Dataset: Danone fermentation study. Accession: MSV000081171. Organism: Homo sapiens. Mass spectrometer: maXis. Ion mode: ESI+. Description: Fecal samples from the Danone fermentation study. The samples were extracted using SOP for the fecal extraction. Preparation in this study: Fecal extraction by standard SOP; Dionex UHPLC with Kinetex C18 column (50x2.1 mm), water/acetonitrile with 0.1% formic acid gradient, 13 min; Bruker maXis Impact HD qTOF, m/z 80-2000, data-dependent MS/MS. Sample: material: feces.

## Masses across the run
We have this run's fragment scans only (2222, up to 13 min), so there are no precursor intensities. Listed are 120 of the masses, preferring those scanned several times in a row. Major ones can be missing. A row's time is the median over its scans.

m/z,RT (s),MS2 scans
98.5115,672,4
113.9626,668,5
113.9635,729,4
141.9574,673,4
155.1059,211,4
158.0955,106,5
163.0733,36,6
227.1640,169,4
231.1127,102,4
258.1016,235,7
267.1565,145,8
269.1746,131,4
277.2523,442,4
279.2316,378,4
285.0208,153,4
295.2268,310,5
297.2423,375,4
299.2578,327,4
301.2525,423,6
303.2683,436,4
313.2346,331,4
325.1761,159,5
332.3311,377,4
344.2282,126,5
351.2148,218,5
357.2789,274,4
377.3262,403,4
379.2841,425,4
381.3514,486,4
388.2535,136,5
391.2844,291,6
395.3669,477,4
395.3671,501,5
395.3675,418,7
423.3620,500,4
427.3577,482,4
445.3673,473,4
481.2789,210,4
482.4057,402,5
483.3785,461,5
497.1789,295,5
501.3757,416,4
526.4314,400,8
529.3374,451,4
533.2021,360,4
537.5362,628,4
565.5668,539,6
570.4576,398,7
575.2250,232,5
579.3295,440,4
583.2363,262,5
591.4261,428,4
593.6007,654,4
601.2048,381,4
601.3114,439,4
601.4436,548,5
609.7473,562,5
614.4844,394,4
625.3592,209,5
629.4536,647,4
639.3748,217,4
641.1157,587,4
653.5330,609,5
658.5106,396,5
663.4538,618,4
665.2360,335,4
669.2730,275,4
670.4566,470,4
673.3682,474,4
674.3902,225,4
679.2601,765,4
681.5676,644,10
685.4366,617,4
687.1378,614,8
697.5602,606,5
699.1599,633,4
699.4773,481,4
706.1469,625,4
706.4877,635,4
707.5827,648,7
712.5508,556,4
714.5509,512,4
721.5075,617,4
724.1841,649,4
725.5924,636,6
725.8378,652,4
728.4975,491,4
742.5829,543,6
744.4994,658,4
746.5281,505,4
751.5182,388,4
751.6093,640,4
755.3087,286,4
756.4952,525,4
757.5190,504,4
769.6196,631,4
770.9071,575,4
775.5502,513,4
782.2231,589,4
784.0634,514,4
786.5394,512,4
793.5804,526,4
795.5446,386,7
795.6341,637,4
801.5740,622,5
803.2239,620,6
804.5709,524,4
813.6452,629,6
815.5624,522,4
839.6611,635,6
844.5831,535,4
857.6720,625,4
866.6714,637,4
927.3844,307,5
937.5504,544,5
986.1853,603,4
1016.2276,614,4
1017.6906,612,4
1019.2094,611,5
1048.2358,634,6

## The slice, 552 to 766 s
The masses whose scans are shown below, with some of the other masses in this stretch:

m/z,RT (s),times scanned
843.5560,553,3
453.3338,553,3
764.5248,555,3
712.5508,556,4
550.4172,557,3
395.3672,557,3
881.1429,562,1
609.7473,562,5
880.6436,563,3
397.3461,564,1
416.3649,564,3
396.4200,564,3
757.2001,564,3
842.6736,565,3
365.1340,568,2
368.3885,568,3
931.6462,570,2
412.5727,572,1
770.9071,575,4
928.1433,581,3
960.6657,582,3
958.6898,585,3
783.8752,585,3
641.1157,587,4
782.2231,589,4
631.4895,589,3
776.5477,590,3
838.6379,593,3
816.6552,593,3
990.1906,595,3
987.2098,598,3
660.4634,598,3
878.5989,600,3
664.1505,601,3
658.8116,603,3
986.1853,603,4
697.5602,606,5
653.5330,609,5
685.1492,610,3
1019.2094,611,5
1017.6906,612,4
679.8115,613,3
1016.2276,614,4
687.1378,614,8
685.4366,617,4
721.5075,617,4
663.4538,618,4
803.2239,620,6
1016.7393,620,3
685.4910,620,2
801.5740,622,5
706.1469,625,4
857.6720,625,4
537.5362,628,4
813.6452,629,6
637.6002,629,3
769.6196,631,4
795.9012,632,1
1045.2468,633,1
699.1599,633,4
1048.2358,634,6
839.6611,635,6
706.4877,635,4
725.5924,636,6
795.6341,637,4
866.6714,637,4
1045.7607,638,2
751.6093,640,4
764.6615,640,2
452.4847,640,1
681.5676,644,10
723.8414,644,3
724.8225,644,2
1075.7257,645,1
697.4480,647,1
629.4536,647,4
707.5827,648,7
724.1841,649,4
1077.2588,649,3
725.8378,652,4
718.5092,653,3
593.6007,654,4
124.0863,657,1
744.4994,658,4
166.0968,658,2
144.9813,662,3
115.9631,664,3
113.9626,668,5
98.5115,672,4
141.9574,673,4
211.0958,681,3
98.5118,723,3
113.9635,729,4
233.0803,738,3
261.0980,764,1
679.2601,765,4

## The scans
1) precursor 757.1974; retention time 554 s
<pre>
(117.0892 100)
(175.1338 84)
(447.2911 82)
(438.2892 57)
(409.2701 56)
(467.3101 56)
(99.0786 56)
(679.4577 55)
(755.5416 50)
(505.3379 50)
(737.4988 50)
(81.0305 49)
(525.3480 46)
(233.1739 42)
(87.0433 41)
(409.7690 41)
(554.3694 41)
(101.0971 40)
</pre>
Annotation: By mass alone: 87.0433 C4H7O2+.

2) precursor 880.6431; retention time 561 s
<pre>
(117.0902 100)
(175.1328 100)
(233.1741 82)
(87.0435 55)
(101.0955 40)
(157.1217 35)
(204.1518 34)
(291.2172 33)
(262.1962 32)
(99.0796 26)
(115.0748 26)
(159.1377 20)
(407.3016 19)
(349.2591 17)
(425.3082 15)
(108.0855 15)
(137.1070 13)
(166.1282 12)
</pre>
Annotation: By mass alone: 159.1377 C9H19O2+, 157.1217 C9H17O2+, 137.1070 C8H13N2+, 117.0902 C6H13O2+, 115.0748 C6H11O2+, 101.0955 C6H13O+, 87.0435 C4H7O2+.

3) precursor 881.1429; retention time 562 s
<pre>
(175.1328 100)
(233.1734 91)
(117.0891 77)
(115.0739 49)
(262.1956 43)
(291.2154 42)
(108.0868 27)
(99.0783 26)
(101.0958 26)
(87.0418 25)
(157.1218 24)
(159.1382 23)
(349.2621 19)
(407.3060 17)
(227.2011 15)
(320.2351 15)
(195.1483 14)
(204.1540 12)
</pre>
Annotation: By mass alone: 157.1218 C9H17O2+, 101.0958 C6H13O+.

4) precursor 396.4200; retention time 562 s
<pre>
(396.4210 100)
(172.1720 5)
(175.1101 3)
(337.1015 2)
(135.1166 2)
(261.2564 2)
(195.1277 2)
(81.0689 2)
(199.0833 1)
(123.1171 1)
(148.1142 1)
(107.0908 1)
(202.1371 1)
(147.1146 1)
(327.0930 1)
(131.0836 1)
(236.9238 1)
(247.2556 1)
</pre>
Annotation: By mass alone: 135.1166 C10H15+, 81.0689 C6H9+.

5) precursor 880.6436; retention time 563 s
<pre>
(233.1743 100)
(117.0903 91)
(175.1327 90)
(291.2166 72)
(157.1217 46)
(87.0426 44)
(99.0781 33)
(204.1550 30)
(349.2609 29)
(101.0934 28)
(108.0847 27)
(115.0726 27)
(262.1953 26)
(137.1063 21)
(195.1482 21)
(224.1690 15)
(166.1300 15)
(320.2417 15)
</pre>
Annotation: By mass alone: 157.1217 C9H17O2+, 137.1063 C8H13N2+, 117.0903 C6H13O2+.

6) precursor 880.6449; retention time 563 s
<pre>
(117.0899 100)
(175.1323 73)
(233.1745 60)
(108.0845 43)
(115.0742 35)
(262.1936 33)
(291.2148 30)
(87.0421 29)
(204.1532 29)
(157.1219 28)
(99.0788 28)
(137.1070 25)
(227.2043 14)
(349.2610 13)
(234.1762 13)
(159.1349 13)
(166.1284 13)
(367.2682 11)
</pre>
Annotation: By mass alone: 157.1219 C9H17O2+, 137.1070 C8H13N2+.

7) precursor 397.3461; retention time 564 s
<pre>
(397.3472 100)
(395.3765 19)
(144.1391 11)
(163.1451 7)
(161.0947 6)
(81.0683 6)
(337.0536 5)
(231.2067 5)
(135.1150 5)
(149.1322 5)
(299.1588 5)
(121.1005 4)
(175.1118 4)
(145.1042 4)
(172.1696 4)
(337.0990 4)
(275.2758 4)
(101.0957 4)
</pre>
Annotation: By mass alone: 149.1322 C11H17+, 121.1005 C9H13+, 101.0957 C6H13O+.

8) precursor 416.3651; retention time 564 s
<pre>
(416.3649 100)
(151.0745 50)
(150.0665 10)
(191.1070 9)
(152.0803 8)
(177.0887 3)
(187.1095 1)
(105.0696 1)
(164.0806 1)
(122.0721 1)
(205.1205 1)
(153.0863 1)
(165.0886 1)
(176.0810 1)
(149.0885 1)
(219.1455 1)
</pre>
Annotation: Formula candidates: C24H51NO2P+ 0.21.

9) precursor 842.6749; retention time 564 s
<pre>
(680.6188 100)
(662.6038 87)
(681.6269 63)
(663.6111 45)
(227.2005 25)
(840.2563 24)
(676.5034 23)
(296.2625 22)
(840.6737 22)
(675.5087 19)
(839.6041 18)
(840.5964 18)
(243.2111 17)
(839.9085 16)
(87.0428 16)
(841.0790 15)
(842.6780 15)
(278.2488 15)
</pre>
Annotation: Best ion formula, uncertain: C48H92NO10+. This scan alone may not settle the call.

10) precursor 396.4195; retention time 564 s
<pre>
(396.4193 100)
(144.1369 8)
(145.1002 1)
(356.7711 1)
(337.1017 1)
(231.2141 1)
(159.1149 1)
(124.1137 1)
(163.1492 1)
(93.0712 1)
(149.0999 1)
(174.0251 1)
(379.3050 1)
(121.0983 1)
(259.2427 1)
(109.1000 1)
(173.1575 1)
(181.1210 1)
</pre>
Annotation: Best ion formula, uncertain: C26H54NO+. This scan alone may not settle the call.

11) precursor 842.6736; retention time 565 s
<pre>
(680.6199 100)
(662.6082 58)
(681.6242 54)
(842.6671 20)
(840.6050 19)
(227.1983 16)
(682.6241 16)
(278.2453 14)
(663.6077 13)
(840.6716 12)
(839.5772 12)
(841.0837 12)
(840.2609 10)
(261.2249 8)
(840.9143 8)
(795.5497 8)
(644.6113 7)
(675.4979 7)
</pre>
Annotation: Best ion formula, uncertain: C48H92NO10+. This scan alone may not settle the call.

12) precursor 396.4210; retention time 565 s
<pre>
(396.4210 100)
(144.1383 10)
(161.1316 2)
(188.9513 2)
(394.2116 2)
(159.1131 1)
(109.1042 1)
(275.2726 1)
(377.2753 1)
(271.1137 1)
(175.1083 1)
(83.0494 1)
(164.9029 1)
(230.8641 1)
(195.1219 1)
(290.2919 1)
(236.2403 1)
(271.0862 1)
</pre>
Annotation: By mass alone: 161.1316 C12H17+, 83.0494 C5H7O+.

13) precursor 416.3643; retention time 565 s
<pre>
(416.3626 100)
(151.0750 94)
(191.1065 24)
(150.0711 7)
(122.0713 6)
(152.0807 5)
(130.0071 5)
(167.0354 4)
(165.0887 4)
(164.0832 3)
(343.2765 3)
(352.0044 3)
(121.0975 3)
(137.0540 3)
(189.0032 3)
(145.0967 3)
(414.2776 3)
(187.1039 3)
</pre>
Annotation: Formula candidates: C24H51NO2P+ 0.10. By mass alone: 151.0750 C9H11O2+.

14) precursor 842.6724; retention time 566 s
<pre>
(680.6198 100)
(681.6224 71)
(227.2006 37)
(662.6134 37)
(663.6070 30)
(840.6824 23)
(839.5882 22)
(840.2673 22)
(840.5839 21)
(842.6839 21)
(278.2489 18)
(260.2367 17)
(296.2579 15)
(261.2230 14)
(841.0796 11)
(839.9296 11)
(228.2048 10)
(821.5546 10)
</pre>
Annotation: Best ion formula, uncertain: C48H92NO10+. This scan alone may not settle the call.

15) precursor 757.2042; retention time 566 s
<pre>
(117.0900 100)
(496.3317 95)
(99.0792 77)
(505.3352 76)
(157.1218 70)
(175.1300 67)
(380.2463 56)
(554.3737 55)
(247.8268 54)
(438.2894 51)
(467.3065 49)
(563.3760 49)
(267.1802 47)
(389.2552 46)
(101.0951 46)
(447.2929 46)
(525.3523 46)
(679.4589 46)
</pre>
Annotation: By mass alone: 157.1218 C9H17O2+.

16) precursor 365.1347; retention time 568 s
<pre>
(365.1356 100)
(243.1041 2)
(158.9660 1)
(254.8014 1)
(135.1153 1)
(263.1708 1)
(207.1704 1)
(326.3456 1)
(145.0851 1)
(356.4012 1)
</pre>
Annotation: Best ion formula, uncertain: C20H22NaO5+. This scan alone may not settle the call.

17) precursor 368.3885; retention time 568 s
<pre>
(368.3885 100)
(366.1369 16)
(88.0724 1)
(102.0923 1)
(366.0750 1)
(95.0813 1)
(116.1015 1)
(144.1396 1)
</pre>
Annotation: Best ion formula, uncertain: C24H50NO+. This spectrum alone may not be enough to confirm it.

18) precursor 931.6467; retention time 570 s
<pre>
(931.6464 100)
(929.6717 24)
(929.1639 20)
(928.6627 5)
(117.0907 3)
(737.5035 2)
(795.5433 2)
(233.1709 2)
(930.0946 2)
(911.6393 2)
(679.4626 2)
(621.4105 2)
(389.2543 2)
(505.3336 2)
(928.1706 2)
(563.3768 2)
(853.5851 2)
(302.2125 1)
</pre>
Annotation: By mass alone: 117.0907 C6H13O2+.

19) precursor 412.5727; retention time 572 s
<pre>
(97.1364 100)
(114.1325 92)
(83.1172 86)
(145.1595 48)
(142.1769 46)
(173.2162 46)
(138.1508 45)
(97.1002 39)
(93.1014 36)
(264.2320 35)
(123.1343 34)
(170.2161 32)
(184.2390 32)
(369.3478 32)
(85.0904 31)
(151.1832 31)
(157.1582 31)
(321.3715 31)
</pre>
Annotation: By mass alone: 157.1582 C10H21O+, 97.1002 C7H13+.

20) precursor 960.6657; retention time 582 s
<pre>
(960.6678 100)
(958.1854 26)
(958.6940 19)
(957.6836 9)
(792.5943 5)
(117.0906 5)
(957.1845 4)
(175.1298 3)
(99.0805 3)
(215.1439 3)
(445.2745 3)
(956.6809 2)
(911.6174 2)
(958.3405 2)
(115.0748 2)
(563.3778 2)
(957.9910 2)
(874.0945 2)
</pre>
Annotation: By mass alone: 117.0906 C6H13O2+, 115.0748 C6H11O2+, 99.0805 C6H11O+.

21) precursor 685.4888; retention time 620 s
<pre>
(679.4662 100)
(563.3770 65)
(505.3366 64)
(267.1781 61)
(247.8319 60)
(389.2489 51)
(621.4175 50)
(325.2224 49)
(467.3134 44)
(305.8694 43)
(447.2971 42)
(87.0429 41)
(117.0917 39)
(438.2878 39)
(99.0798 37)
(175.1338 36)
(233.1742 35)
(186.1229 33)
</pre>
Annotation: By mass alone: 99.0798 C6H11O+, 87.0429 C4H7O2+.

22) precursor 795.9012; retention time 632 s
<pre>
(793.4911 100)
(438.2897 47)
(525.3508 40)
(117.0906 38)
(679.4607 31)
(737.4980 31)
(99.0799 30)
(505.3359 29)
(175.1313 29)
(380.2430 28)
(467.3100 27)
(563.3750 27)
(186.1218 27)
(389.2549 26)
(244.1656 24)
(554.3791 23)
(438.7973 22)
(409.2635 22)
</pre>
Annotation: By mass alone: 117.0906 C6H13O2+, 99.0799 C6H11O+.

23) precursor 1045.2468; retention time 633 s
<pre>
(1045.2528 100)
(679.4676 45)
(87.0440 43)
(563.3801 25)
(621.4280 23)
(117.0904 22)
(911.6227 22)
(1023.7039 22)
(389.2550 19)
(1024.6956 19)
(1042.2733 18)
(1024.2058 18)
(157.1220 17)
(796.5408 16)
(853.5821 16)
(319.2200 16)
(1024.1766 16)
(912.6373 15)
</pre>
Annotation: By mass alone: 157.1220 C9H17O2+, 117.0904 C6H13O2+, 87.0440 C4H7O2+.

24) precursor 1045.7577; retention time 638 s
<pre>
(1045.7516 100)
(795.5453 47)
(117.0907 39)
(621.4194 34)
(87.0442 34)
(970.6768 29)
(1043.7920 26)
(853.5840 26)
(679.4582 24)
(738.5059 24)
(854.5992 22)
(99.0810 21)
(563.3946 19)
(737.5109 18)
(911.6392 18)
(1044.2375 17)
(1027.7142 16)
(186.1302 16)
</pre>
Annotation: By mass alone: 117.0907 C6H13O2+, 87.0442 C4H7O2+.

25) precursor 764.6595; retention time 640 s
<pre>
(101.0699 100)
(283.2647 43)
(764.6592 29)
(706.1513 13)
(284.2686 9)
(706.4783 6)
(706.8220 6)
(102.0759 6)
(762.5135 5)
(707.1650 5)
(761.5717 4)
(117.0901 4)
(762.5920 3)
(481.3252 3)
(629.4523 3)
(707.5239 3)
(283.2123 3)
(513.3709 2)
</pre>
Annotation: Best ion formula, uncertain: C43H90NO9+. Some main peaks are unassigned, so the spectrum may be mixed.

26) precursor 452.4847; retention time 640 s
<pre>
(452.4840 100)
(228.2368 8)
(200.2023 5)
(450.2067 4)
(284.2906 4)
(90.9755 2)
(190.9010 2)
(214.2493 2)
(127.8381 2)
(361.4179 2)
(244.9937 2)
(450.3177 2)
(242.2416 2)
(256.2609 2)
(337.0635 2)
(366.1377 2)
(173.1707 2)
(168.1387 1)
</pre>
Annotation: Precursor loses C3H9NO2 to 361.4179.

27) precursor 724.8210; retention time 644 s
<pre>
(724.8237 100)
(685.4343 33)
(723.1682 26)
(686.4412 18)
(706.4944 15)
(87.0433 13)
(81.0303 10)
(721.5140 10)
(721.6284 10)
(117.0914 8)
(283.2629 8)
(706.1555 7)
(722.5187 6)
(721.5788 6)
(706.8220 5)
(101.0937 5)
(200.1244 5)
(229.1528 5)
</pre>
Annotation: By mass alone: 87.0433 C4H7O2+.

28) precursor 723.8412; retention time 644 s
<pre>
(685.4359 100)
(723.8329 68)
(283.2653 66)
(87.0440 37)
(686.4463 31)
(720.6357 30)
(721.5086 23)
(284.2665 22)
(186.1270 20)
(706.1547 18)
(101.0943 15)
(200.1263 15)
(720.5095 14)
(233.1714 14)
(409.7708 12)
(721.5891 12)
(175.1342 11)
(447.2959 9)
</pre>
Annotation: By mass alone: 87.0440 C4H7O2+.

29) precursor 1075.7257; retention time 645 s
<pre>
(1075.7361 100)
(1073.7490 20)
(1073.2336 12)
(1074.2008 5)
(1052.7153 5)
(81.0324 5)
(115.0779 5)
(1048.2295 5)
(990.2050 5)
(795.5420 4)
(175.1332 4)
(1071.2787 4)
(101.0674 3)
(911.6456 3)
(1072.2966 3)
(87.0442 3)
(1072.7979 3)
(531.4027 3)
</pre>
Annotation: By mass alone: 87.0442 C4H7O2+.

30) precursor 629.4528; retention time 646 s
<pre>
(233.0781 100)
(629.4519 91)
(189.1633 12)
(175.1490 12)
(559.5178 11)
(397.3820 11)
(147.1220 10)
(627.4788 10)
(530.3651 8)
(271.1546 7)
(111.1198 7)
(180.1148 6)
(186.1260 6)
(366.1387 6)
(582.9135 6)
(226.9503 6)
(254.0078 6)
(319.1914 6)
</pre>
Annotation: Best ion formula, uncertain: C37H61N2O6+. This scan alone may not settle the call.

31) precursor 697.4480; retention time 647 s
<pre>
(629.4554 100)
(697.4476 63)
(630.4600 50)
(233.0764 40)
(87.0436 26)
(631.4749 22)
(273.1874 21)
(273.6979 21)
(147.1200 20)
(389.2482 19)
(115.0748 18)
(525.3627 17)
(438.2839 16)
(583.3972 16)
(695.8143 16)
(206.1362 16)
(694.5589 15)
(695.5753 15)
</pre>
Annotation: By mass alone: 115.0748 C6H11O2+, 87.0436 C4H7O2+.

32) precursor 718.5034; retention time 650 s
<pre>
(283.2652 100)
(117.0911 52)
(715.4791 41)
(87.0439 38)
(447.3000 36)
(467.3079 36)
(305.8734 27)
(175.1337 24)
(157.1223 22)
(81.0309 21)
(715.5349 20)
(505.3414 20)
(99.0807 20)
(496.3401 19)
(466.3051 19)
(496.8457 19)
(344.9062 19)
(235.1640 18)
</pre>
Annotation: By mass alone: 117.0911 C6H13O2+, 99.0807 C6H11O+, 87.0439 C4H7O2+.

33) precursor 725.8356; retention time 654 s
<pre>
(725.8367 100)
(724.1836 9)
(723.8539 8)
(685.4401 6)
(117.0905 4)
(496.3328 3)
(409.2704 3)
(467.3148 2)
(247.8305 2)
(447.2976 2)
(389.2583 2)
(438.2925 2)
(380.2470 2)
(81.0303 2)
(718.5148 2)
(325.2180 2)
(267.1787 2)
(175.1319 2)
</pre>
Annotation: By mass alone: 117.0905 C6H13O2+.

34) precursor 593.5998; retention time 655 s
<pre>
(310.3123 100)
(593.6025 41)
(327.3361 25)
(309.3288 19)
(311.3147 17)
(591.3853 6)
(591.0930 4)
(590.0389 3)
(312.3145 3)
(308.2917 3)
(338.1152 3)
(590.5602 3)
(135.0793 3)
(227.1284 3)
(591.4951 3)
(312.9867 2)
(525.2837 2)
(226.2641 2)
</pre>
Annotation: The ion is C38H77N2O2+. This scan alone may not settle the call.

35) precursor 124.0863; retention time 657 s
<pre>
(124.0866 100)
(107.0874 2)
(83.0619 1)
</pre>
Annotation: The ion is C6H10N3+. This scan alone may not settle the call.

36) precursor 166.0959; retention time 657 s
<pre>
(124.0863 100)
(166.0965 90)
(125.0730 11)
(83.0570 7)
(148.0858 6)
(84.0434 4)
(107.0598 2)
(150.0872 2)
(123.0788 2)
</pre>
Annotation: Likely formula C8H11N3O ([M+H]+, ion C8H12N3O+). (p = 0.90).
Assigned peaks:
- 84.0434 C4H6NO+ (loss of C4H6N2)
- 124.0863 C6H10N3+ (loss of C2H2O)
- 148.0858 C8H10N3+ (loss of H2O)
- 166.0965 C8H12N3O+ (precursor)
Chance of each structure for C8H11N3O [M+H]+:
- CC(=O)Nc1ccc(C)c(N)n1 (in silico) (8%)
- CC(=O)Nc1cc(C)cc(N)n1 (in silico) (4%)
- CC(=O)Nc1nc(N)ccc1C (in silico) (3%)
- not listed (85%)

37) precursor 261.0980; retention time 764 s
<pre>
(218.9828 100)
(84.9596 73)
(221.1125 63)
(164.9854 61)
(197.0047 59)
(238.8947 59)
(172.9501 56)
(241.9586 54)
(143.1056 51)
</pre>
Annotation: Best ion formula, uncertain: C12H13N4O3+.

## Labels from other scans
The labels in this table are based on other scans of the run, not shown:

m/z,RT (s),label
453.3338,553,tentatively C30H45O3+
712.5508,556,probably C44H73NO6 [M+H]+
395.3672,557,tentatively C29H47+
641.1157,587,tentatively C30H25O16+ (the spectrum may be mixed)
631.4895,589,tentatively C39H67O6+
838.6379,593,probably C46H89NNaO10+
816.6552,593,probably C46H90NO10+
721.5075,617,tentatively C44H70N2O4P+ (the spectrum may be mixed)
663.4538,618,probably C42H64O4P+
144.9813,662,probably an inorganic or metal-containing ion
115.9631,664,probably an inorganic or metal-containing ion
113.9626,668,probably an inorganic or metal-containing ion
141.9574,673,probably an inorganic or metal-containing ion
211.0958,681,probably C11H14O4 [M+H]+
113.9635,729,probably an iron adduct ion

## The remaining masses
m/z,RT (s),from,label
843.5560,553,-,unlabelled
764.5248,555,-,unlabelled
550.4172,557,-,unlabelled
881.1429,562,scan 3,unlabelled
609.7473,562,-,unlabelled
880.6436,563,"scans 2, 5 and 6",unlabelled
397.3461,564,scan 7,unlabelled
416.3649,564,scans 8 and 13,unlabelled
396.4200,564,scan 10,tentatively C26H54NO+
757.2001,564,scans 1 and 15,unlabelled
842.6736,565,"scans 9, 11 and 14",tentatively C48H92NO10+
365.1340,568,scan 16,tentatively C20H22NaO5+
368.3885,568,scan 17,tentatively C24H50NO+
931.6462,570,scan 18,unlabelled
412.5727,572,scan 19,unlabelled
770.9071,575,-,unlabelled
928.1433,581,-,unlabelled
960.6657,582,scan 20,unlabelled
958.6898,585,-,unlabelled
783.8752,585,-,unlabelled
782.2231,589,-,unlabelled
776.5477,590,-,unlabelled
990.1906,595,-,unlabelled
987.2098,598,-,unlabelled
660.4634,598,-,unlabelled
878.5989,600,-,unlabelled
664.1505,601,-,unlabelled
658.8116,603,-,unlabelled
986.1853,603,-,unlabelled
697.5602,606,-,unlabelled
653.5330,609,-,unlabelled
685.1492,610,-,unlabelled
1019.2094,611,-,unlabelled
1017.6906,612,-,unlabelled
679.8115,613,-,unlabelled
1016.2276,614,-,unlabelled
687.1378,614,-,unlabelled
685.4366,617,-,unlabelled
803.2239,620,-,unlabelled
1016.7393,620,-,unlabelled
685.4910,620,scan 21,unlabelled
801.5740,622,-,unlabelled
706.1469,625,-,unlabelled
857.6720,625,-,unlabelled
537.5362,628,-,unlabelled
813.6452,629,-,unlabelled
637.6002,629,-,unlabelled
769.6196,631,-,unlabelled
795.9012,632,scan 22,unlabelled
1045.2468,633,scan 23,unlabelled
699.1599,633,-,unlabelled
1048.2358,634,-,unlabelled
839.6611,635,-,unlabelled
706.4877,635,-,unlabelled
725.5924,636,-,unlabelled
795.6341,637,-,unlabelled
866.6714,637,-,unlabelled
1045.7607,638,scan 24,unlabelled
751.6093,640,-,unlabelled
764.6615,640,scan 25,tentatively C43H90NO9+ (the spectrum may be mixed)
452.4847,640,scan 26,unlabelled
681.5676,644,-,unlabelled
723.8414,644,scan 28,unlabelled
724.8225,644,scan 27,unlabelled
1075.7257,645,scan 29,unlabelled
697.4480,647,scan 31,unlabelled
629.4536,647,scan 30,tentatively C37H61N2O6+
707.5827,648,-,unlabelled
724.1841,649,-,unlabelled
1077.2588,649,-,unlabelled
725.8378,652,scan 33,unlabelled
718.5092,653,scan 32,unlabelled
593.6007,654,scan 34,probably C38H77N2O2+
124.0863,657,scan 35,probably C6H10N3+
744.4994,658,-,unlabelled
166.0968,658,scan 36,probably C8H11N3O [M+H]+
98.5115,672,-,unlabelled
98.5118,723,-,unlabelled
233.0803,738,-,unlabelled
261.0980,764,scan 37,tentatively C12H13N4O3+
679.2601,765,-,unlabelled